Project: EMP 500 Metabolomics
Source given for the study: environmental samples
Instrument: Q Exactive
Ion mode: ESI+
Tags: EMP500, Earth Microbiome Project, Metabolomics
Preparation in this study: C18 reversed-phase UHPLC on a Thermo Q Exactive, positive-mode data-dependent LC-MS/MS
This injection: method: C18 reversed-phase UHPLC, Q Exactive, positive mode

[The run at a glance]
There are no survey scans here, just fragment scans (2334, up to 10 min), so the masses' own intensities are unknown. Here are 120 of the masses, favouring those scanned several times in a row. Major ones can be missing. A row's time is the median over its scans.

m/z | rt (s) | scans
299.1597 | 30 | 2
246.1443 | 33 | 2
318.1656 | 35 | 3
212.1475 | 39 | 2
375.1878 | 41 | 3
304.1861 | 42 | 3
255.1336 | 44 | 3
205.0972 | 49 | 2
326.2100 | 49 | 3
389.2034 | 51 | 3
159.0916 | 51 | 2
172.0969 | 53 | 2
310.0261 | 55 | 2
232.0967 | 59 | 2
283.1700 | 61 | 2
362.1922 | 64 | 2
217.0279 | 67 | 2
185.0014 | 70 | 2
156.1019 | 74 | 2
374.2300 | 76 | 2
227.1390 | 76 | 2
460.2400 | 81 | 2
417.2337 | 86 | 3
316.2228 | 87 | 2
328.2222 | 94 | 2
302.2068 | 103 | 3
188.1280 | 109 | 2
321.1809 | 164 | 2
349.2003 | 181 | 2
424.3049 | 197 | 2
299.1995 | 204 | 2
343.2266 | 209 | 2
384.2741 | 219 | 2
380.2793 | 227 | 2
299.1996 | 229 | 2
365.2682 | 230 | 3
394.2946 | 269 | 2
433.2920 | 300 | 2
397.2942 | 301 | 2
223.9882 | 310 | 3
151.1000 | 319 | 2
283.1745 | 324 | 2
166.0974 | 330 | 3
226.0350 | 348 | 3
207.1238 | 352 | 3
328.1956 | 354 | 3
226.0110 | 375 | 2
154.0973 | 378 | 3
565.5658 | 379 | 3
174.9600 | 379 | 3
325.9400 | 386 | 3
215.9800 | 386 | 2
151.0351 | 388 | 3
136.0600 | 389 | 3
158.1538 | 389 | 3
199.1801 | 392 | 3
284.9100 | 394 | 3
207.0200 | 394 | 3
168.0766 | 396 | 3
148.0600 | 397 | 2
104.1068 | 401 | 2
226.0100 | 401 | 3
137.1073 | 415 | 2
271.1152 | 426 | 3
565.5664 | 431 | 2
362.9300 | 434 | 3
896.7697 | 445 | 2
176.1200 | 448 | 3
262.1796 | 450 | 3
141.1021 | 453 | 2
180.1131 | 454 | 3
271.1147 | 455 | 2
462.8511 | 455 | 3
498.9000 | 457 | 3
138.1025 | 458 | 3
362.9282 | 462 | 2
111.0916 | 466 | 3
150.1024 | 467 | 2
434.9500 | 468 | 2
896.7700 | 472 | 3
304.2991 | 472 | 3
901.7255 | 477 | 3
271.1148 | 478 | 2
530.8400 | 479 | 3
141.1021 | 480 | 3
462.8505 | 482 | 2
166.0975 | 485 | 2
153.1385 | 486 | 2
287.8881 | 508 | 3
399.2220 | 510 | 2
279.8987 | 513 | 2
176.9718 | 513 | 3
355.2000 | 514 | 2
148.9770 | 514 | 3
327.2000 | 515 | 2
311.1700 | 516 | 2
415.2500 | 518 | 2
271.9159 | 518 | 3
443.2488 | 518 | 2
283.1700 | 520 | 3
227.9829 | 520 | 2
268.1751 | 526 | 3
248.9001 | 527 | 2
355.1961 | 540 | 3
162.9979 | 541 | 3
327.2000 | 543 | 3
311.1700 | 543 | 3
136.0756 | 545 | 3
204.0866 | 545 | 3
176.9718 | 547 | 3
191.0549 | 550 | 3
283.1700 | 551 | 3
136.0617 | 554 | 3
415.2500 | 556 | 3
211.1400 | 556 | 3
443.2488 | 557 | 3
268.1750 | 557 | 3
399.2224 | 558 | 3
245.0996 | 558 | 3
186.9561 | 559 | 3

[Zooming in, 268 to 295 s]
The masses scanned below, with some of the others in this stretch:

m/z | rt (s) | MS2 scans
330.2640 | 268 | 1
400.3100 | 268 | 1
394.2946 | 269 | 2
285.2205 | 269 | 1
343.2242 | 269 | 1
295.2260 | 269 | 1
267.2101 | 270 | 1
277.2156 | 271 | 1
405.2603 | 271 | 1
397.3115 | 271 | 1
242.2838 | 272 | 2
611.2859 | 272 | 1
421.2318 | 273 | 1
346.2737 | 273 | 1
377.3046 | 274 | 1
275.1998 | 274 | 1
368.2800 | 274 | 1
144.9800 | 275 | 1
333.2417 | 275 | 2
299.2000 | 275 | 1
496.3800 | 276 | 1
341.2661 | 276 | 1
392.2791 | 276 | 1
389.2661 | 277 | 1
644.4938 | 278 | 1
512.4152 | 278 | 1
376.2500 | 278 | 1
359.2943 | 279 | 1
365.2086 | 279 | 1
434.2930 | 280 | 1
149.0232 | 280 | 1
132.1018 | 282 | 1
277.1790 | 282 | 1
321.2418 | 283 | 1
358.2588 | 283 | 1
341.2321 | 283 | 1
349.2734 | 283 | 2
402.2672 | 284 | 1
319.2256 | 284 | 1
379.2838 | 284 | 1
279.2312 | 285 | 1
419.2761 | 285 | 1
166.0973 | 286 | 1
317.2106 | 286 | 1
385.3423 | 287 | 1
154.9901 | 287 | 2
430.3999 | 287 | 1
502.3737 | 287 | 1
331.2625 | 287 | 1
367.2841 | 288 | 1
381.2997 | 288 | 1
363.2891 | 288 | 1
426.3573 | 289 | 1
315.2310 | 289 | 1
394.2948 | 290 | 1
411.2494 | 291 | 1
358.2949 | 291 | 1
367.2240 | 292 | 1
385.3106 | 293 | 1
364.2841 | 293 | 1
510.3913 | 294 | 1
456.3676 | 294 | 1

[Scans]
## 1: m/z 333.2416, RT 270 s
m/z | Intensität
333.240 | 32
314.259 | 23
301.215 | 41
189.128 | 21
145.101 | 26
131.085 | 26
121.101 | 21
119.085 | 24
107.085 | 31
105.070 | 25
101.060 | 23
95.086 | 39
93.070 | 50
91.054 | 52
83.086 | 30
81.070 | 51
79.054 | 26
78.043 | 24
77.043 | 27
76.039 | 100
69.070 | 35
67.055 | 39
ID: Composition C21H33O3+; not identified further. Confidence 0.97.
Peak assignments: m/z 333.240 C21H33O3+ precursor; m/z 301.215 C20H29O2+ (loss of CH4O); m/z 189.128 C13H17O+; m/z 145.101 C11H13+; m/z 131.085 C10H11+; m/z 121.101 C9H13+; m/z 119.085 C9H11+; m/z 107.085 C8H11+; m/z 105.070 C8H9+; m/z 101.060 C5H9O2+; m/z 95.086 C7H11+; m/z 93.070 C7H9+; m/z 91.054 C7H7+; m/z 83.086 C6H11+; m/z 81.070 C6H9+; m/z 79.054 C6H7+; m/z 69.070 C5H9+; m/z 67.055 C5H7+

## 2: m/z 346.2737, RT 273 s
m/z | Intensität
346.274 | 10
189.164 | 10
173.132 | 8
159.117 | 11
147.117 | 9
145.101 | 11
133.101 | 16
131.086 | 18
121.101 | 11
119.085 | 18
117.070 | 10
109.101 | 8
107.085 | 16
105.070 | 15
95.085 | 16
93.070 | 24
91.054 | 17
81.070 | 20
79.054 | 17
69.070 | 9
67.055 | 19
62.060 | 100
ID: Level 3: NAE 20:5 | C22H35NO2 | [M+H]+.
Peak assignments: m/z 346.274 C22H36NO2+ precursor; m/z 189.164 C14H21+; m/z 173.132 C13H17+; m/z 159.117 C12H15+; m/z 147.117 C11H15+; m/z 145.101 C11H13+; m/z 133.101 C10H13+; m/z 131.086 C10H11+; m/z 121.101 C9H13+; m/z 119.085 C9H11+; m/z 117.070 C9H9+; m/z 109.101 C8H13+; m/z 107.085 C8H11+; m/z 105.070 C8H9+; m/z 95.085 C7H11+; m/z 93.070 C7H9+; m/z 91.054 C7H7+; m/z 81.070 C6H9+; m/z 79.054 C6H7+; m/z 69.070 C5H9+; m/z 67.055 C5H7+; m/z 62.060 C2H8NO+

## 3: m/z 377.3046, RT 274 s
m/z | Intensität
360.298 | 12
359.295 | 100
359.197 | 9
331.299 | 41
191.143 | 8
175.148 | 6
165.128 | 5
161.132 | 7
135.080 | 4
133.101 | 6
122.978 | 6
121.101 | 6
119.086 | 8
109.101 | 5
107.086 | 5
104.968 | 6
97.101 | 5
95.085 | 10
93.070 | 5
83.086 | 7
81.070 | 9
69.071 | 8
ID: Likely formula C24H40O3 ([M+H]+, ion C24H41O3+). Confidence 0.70.
Structure candidates for C24H40O3 [M+H]+, most likely first: 0.12 CCCCCc1oc(C=CCCCCCCCCCCC(=O)O)c(C)c1C (in silico); 0.88 other
Peak assignments: m/z 359.295 C24H39O2+ (loss of H2O); m/z 331.299 C23H39O+ (loss of CH2O2); m/z 191.143 C13H19O+; m/z 175.148 C13H19+; m/z 165.128 C11H17O+; m/z 161.132 C12H17+; m/z 135.080 C9H11O+; m/z 133.101 C10H13+; m/z 121.101 C9H13+; m/z 119.086 C9H11+; m/z 109.101 C8H13+; m/z 107.086 C8H11+; m/z 97.101 C7H13+; m/z 95.085 C7H11+; m/z 93.070 C7H9+; m/z 83.086 C6H11+; m/z 81.070 C6H9+

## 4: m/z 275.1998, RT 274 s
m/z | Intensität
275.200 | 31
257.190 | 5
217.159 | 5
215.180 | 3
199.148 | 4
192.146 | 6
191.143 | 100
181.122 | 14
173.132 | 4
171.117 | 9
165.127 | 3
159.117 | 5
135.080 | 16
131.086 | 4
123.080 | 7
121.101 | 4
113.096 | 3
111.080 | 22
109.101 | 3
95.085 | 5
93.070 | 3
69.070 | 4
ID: Composition C18H27O2+; not identified further. Confidence 1.00.
Peak assignments: m/z 275.200 C18H27O2+ precursor; m/z 257.190 C18H25O+ (loss of H2O); m/z 217.159 C15H21O+ (loss of C3H6O); m/z 199.148 C15H19+ (loss of C3H8O2); m/z 191.143 C13H19O+ (loss of C5H8O); m/z 181.122 C11H17O2+ (loss of C7H10); m/z 171.117 C13H15+; m/z 159.117 C12H15+; m/z 135.080 C9H11O+; m/z 123.080 C8H11O+; m/z 121.101 C9H13+; m/z 111.080 C7H11O+; m/z 95.085 C7H11+; m/z 69.070 C5H9+

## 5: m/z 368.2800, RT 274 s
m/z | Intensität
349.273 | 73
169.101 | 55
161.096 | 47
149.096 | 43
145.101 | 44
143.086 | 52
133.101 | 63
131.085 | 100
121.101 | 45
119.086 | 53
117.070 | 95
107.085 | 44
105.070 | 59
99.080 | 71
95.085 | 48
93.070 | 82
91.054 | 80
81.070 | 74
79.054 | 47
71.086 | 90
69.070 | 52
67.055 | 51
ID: Composition C21H38NO4+; not identified further. Confidence 0.99.
Peak assignments: m/z 169.101 C13H13+; m/z 161.096 C11H13O+; m/z 149.096 C10H13O+; m/z 145.101 C11H13+; m/z 143.086 C11H11+; m/z 133.101 C10H13+; m/z 131.085 C10H11+; m/z 121.101 C9H13+; m/z 119.086 C9H11+; m/z 117.070 C9H9+; m/z 107.085 C8H11+; m/z 105.070 C8H9+; m/z 99.080 C6H11O+; m/z 95.085 C7H11+; m/z 93.070 C7H9+; m/z 91.054 C7H7+; m/z 81.070 C6H9+; m/z 79.054 C6H7+; m/z 71.086 C5H11+; m/z 69.070 C5H9+; m/z 67.055 C5H7+

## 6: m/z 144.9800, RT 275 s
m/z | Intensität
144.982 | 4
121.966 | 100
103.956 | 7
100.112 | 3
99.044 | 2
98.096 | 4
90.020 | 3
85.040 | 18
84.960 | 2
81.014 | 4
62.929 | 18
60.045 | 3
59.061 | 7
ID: Unassigned.

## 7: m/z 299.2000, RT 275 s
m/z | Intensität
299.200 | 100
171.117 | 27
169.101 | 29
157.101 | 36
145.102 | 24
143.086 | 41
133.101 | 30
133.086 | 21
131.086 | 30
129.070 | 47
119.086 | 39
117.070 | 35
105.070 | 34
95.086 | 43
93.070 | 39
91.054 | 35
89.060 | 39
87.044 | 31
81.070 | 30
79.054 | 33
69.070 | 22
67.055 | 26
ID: Composition C20H27O2+; not identified further. Confidence 1.00.
Peak assignments: m/z 299.200 C20H27O2+ precursor; m/z 171.117 C13H15+; m/z 169.101 C13H13+; m/z 157.101 C12H13+; m/z 145.102 C11H13+; m/z 143.086 C11H11+; m/z 133.101 C10H13+; m/z 131.086 C10H11+; m/z 129.070 C10H9+; m/z 119.086 C9H11+; m/z 117.070 C9H9+; m/z 105.070 C8H9+; m/z 95.086 C7H11+; m/z 93.070 C7H9+; m/z 91.054 C7H7+; m/z 87.044 C4H7O2+; m/z 81.070 C6H9+; m/z 79.054 C6H7+; m/z 69.070 C5H9+; m/z 67.055 C5H7+

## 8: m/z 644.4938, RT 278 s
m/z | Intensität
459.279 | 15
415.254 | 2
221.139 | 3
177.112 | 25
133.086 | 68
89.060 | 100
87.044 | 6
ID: Likely formula C32H66O11 ([M+NH4]+, ion C32H70NO11+). Confidence 0.90. Likely class: Organooxygen compounds.
Structure candidates for C32H66O11 [M+NH4]+, most likely first: 0.37 CCCCCCCCCCCCOCCOCCOCCOCCOCCOCCOCCOCCOCCOCCO; 0.06 CC(C)CC(C)CC(CC(C)C)OCCOCCOCCOCCOCCOCCOCCOCCOCCOCCO; 0.04 CCCCCCCCCCC(C)OCCOCCOCCOCCOCCOCCOCCOCCOCCOCCO (in silico); 0.53 other
Peak assignments: m/z 459.279 C20H43O11+; m/z 177.112 C8H17O4+; m/z 133.086 C6H13O3+; m/z 89.060 C4H9O2+; m/z 87.044 C4H7O2+

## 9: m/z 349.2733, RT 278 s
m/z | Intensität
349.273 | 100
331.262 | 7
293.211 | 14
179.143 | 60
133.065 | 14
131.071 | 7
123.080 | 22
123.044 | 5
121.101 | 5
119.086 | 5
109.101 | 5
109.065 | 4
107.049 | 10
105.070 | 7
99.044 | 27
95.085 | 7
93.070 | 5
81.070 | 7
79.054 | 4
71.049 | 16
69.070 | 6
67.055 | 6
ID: Composition C22H37O3+; not identified further. Confidence 0.98.
Peak assignments: m/z 349.273 C22H37O3+ precursor; m/z 331.262 C22H35O2+ (loss of H2O); m/z 293.211 C18H29O3+ (loss of C4H8); m/z 179.143 C12H19O+; m/z 133.065 C9H9O+; m/z 131.071 C6H11O3+; m/z 123.080 C8H11O+; m/z 123.044 C7H7O2+; m/z 121.101 C9H13+; m/z 119.086 C9H11+; m/z 109.101 C8H13+; m/z 109.065 C7H9O+; m/z 107.049 C7H7O+; m/z 105.070 C8H9+; m/z 99.044 C5H7O2+; m/z 95.085 C7H11+; m/z 93.070 C7H9+; m/z 81.070 C6H9+; m/z 79.054 C6H7+; m/z 71.049 C4H7O+; m/z 69.070 C5H9+; m/z 67.055 C5H7+

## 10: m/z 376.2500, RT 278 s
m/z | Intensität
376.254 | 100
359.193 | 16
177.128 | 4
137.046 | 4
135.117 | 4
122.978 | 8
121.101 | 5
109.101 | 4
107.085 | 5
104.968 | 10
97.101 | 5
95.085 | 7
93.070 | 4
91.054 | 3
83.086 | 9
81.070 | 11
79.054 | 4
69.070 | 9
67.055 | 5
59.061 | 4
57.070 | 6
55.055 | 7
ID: Fragments with one fitting formula: 135.117 C10H15+, 121.101 C9H13+, 109.101 C8H13+, 107.085 C8H11+, 97.101 C7H13+, 95.085 C7H11+, 93.070 C7H9+, 91.054 C7H7+, 83.086 C6H11+, 81.070 C6H9+, 79.054 C6H7+, 69.070 C5H9+, 67.055 C5H7+, 59.061 C2H7N2+, 57.070 C4H9+, 55.055 C4H7+. Often a marker: 91.054 (benzyl or tropylium); isomers are possible.

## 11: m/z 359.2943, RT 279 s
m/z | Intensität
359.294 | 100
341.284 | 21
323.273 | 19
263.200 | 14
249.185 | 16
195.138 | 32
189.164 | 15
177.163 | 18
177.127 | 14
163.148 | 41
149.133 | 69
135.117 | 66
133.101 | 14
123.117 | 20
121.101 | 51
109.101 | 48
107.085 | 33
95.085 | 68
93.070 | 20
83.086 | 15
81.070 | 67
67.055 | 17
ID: Composition C24H39O2+; not identified further. Confidence 1.00. Likely class: Steroids and steroid derivatives.
Peak assignments: m/z 359.294 C24H39O2+ precursor; m/z 341.284 C24H37O+ (loss of H2O); m/z 323.273 C24H35+ (loss of 2 H2O); m/z 263.200 C17H27O2+ (loss of C7H12); m/z 249.185 C16H25O2+; m/z 195.138 C12H19O2+; m/z 189.164 C14H21+; m/z 177.163 C13H21+; m/z 177.127 C12H17O+; m/z 163.148 C12H19+; m/z 149.133 C11H17+; m/z 135.117 C10H15+; m/z 133.101 C10H13+; m/z 123.117 C9H15+; m/z 121.101 C9H13+; m/z 109.101 C8H13+; m/z 107.085 C8H11+; m/z 95.085 C7H11+; m/z 93.070 C7H9+; m/z 83.086 C6H11+; m/z 81.070 C6H9+; m/z 67.055 C5H7+

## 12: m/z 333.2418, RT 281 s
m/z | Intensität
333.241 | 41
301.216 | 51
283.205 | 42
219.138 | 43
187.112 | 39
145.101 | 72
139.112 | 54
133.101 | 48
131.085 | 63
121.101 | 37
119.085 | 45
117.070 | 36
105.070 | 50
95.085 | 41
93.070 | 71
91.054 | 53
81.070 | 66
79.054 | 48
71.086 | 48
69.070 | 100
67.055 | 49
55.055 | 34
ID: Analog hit: FA 20:4;O | [M+H-H2O]+ | delta +30.0106 | +CH2O. Ion formula C21H33O3+. The scaffold is a hypothesis.
Peak assignments: m/z 333.241 C21H33O3+ precursor; m/z 187.112 C13H15O+; m/z 145.101 C11H13+; m/z 139.112 C9H15O+; m/z 133.101 C10H13+; m/z 131.085 C10H11+; m/z 121.101 C9H13+; m/z 119.085 C9H11+; m/z 117.070 C9H9+; m/z 105.070 C8H9+; m/z 95.085 C7H11+; m/z 93.070 C7H9+; m/z 91.054 C7H7+; m/z 81.070 C6H9+; m/z 79.054 C6H7+; m/z 71.086 C5H11+; m/z 69.070 C5H9+; m/z 67.055 C5H7+; m/z 55.055 C4H7+

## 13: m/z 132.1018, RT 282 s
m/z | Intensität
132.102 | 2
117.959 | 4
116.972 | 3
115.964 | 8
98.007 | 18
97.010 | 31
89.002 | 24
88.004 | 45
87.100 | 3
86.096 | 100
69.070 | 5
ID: Likely formula C6H13NO2 ([M+H]+, ion C6H14NO2+). Much of the strong signal is not assigned to this ion.

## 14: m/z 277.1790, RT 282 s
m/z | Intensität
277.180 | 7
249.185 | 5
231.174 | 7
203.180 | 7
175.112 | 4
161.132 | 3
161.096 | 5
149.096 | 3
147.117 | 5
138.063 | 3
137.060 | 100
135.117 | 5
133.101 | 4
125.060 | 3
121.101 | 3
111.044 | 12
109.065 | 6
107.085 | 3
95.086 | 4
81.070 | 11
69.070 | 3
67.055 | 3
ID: Composition C17H25O3+; not identified further. Confidence 1.00.
Peak assignments: m/z 277.180 C17H25O3+ precursor; m/z 249.185 C16H25O2+ (loss of CO); m/z 231.174 C16H23O+ (loss of CH2O2); m/z 203.180 C15H23+ (loss of C2H2O3); m/z 161.096 C11H13O+; m/z 147.117 C11H15+; m/z 137.060 C8H9O2+; m/z 135.117 C10H15+; m/z 111.044 C6H7O2+; m/z 109.065 C7H9O+; m/z 81.070 C6H9+

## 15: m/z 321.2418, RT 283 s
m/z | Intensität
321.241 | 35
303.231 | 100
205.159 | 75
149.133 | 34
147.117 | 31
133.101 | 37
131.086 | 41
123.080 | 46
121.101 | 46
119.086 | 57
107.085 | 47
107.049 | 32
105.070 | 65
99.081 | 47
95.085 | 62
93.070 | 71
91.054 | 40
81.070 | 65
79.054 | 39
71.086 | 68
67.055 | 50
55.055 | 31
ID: Composition C20H33O3+; not identified further. Confidence 1.00.
Peak assignments: m/z 321.241 C20H33O3+ precursor; m/z 303.231 C20H31O2+ (loss of H2O); m/z 205.159 C14H21O+; m/z 149.133 C11H17+; m/z 147.117 C11H15+; m/z 133.101 C10H13+; m/z 131.086 C10H11+; m/z 123.080 C8H11O+; m/z 121.101 C9H13+; m/z 119.086 C9H11+; m/z 107.085 C8H11+; m/z 107.049 C7H7O+; m/z 105.070 C8H9+; m/z 99.081 C6H11O+; m/z 95.085 C7H11+; m/z 93.070 C7H9+; m/z 91.054 C7H7+; m/z 81.070 C6H9+; m/z 79.054 C6H7+; m/z 71.086 C5H11+; m/z 67.055 C5H7+; m/z 55.055 C4H7+

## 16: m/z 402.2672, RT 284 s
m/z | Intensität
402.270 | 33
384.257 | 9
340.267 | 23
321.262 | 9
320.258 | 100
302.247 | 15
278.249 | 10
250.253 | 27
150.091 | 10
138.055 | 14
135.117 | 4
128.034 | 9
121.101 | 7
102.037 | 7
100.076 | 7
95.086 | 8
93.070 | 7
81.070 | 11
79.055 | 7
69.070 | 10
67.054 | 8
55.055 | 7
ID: Tentative composition C21H40NO4S+. Confidence 0.83.
Peak assignments: m/z 402.270 C21H40NO4S+ precursor; m/z 384.257 C21H38NO3S+ (loss of H2O); m/z 340.267 C20H38NOS+ (loss of CH2O3); m/z 320.258 C20H34NO2+; m/z 302.247 C20H32NO+; m/z 278.249 C18H32NO+; m/z 250.253 C17H32N+; m/z 150.091 C9H12NO+; m/z 138.055 C7H8NO2+; m/z 135.117 C10H15+; m/z 128.034 C5H6NO3+; m/z 121.101 C9H13+; m/z 102.037 C4H8NS+; m/z 100.076 C5H10NO+; m/z 95.086 C7H11+; m/z 93.070 C7H9+; m/z 81.070 C6H9+; m/z 79.055 C6H7+; m/z 69.070 C5H9+; m/z 67.054 C5H7+; m/z 55.055 C4H7+

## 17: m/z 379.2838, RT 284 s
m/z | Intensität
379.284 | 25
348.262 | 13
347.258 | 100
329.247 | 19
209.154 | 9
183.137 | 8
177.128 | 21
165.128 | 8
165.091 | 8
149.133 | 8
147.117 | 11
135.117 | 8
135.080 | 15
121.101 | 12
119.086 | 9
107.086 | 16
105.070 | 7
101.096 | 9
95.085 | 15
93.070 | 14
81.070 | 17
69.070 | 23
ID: Composition C23H39O4+; not identified further. Confidence 0.99.
Peak assignments: m/z 379.284 C23H39O4+ precursor; m/z 347.258 C22H35O3+ (loss of CH4O); m/z 329.247 C22H33O2+; m/z 209.154 C13H21O2+; m/z 183.137 C11H19O2+; m/z 177.128 C12H17O+; m/z 165.128 C11H17O+; m/z 165.091 C10H13O2+; m/z 149.133 C11H17+; m/z 147.117 C11H15+; m/z 135.117 C10H15+; m/z 135.080 C9H11O+; m/z 121.101 C9H13+; m/z 119.086 C9H11+; m/z 107.086 C8H11+; m/z 105.070 C8H9+; m/z 101.096 C6H13O+; m/z 95.085 C7H11+; m/z 93.070 C7H9+; m/z 81.070 C6H9+; m/z 69.070 C5H9+

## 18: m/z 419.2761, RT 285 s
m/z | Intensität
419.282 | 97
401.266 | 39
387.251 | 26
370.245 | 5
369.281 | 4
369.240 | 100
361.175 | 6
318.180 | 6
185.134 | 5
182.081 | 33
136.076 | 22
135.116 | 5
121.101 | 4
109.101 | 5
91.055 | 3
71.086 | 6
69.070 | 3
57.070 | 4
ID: Tentative formulas, best first: C20H39N2O7+, score 0.24. Losses from the precursor: H2O to 401.266, CH4O to 387.251. Fragments with one fitting formula: 71.086 C5H11+.

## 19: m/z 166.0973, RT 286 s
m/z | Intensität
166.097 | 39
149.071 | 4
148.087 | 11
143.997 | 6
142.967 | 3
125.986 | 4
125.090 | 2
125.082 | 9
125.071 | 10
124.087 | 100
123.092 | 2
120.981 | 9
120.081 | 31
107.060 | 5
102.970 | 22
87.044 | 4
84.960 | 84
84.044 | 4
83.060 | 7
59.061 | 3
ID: Likely formula C8H11N3O ([M+H]+, ion C8H12N3O+).

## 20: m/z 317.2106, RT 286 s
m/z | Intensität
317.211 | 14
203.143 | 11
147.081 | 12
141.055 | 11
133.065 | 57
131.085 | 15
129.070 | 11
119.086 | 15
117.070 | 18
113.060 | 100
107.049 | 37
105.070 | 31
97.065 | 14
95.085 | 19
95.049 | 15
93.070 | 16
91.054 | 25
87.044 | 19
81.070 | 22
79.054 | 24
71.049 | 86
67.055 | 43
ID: Composition C20H29O3+; not identified further. Confidence 0.99.
Peak assignments: m/z 317.211 C20H29O3+ precursor; m/z 203.143 C14H19O+; m/z 147.081 C10H11O+; m/z 141.055 C7H9O3+; m/z 133.065 C9H9O+; m/z 131.085 C10H11+; m/z 129.070 C10H9+; m/z 119.086 C9H11+; m/z 117.070 C9H9+; m/z 113.060 C6H9O2+; m/z 107.049 C7H7O+; m/z 105.070 C8H9+; m/z 97.065 C6H9O+; m/z 95.085 C7H11+; m/z 95.049 C6H7O+; m/z 93.070 C7H9+; m/z 91.054 C7H7+; m/z 87.044 C4H7O2+; m/z 81.070 C6H9+; m/z 79.054 C6H7+; m/z 71.049 C4H7O+; m/z 67.055 C5H7+

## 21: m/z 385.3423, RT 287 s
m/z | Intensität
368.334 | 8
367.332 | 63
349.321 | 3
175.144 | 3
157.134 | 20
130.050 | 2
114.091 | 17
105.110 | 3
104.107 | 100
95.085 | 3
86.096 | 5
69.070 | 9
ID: Likely formula C22H44N2O3 ([M+H]+, ion C22H45N2O3+). Confidence 0.89. Likely class: Carboxylic acids and derivatives.
Peak assignments: m/z 367.332 C22H43N2O2+ (loss of H2O); m/z 157.134 C8H17N2O+; m/z 114.091 C6H12NO+; m/z 104.107 C5H14NO+; m/z 86.096 C5H12N+; m/z 69.070 C5H9+

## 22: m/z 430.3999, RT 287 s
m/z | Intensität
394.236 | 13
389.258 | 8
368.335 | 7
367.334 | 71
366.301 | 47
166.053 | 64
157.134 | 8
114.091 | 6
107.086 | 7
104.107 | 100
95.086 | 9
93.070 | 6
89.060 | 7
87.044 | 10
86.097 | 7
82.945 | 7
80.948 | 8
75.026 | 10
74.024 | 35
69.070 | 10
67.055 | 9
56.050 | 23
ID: Fragments with one fitting formula: 157.134 C8H17N2O+, 114.091 C6H12NO+, 107.086 C8H11+, 104.107 C5H14NO+, 95.086 C7H11+, 93.070 C7H9+, 89.060 C4H9O2+, 87.044 C4H7O2+, 86.097 C5H12N+, 74.024 C2H4NO2+, 69.070 C5H9+, 67.055 C5H7+, 56.050 C3H6N+. Often a marker: 104.107 (choline); isomers are possible.

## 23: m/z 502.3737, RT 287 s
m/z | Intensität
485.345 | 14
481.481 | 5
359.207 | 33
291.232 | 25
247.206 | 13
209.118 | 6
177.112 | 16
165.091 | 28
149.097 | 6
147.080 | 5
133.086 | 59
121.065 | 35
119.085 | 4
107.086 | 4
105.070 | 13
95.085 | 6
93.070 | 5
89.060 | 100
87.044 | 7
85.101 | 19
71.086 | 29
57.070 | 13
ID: Likely formula C27H48O7 ([M+NH4]+, ion C27H52NO7+). Confidence 0.97. Likely class: Benzene and substituted derivatives.
Structure candidates for C27H48O7 [M+NH4]+, most likely first: 0.21 CCCCCCC(C)(C)c1ccc(OCCOCCOCCOCCOCCOCCO)cc1; 0.14 CCCCCCCCCc1ccc(OCCOCCOCCOCCOCCOCCO)cc1; 0.65 other
Peak assignments: m/z 485.345 C27H49O7+ (loss of NH3); m/z 359.207 C18H31O7+; m/z 247.206 C17H27O+; m/z 209.118 C12H17O3+; m/z 165.091 C10H13O2+; m/z 149.097 C10H13O+; m/z 147.080 C10H11O+; m/z 121.065 C8H9O+; m/z 105.070 C8H9+; m/z 95.085 C7H11+; m/z 93.070 C7H9+; m/z 87.044 C4H7O2+; m/z 85.101 C6H13+; m/z 71.086 C5H11+; m/z 57.070 C4H9+

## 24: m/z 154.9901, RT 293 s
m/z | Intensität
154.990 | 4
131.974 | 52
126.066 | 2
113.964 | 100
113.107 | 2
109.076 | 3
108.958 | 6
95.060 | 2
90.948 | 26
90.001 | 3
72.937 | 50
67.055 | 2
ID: Reads as inorganic or metal-containing ion. Confidence 0.80.

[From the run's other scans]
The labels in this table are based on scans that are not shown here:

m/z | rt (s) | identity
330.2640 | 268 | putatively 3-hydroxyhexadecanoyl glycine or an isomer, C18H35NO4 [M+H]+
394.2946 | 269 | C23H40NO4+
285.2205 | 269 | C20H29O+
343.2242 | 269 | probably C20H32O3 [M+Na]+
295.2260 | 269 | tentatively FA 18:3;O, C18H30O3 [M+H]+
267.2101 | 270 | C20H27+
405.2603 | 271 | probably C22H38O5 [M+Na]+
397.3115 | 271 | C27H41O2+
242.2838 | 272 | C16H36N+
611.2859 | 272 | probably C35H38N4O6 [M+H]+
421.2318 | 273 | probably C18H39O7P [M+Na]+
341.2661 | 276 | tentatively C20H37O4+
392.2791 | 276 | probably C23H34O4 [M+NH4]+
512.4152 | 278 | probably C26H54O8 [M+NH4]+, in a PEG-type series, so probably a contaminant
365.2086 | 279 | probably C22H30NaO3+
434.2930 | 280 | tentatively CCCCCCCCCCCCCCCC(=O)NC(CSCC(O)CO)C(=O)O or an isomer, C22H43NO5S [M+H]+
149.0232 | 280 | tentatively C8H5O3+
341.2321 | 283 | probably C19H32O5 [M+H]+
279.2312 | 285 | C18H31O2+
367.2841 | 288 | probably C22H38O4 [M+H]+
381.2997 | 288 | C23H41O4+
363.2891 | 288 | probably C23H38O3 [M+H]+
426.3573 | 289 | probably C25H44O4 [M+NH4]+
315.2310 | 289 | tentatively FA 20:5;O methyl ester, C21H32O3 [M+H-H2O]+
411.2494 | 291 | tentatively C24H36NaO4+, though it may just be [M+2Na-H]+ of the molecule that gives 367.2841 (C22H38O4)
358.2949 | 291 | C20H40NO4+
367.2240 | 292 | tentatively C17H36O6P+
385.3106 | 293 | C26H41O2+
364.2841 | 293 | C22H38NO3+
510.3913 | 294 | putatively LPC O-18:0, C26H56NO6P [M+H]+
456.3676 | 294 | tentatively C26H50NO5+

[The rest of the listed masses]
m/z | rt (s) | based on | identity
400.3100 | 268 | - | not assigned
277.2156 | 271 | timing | probably [M+H-H2O]+ of the molecule that gives 295.2260 (tentatively FA 18:3;O)
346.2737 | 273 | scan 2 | NAE 20:5, C22H35NO2 [M+H]+
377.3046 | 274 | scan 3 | probably C24H40O3 [M+H]+
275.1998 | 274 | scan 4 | C18H27O2+
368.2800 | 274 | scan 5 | C21H38NO4+
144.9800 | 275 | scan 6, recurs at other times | not assigned (perhaps background, or a peak's tail)
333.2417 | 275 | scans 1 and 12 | C21H33O3+
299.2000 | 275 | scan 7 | C20H27O2+
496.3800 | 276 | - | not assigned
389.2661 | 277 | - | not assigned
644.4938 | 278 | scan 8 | probably C32H66O11 [M+NH4]+, in a PEG-type series, so probably a contaminant
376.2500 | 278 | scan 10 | not assigned
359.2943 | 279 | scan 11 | C24H39O2+
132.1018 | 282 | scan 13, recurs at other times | probably C6H13NO2 [M+H]+ (the spectrum may be mixed) (perhaps background, or a peak's tail)
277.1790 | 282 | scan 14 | C17H25O3+
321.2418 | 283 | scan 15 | C20H33O3+
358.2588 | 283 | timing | probably [M+NH4]+ of the molecule that gives 341.2321 (C19H32O5)
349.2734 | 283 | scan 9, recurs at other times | C22H37O3+ (perhaps background, or a peak's tail)
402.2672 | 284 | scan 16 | tentatively C21H40NO4S+
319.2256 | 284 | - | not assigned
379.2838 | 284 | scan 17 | C23H39O4+
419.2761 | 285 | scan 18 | not assigned
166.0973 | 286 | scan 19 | probably C8H11N3O [M+H]+
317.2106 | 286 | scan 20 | C20H29O3+
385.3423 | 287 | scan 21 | probably C22H44N2O3 [M+H]+
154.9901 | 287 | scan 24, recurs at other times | probably an inorganic or metal-containing ion (perhaps background, or a peak's tail)
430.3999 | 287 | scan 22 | not assigned
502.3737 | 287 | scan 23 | probably C27H48O7 [M+NH4]+
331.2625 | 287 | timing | probably [M+H-2H2O]+ of the molecule that gives 367.2841 (C22H38O4)
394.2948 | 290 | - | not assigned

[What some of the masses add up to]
- At 269 s, 2 masses probably come from one molecule, tentatively FA 18:3;O (C18H30O3): 295.2260 [M+H]+ and 277.2156 [M+H-H2O]+.
- At 283 s, 2 masses probably come from one molecule, C19H32O5: 341.2321 [M+H]+ and 358.2588 [M+NH4]+.
- At 288 s, 2 masses probably come from one molecule, C22H38O4: 367.2841 [M+H]+ and 331.2625 [M+H-2H2O]+.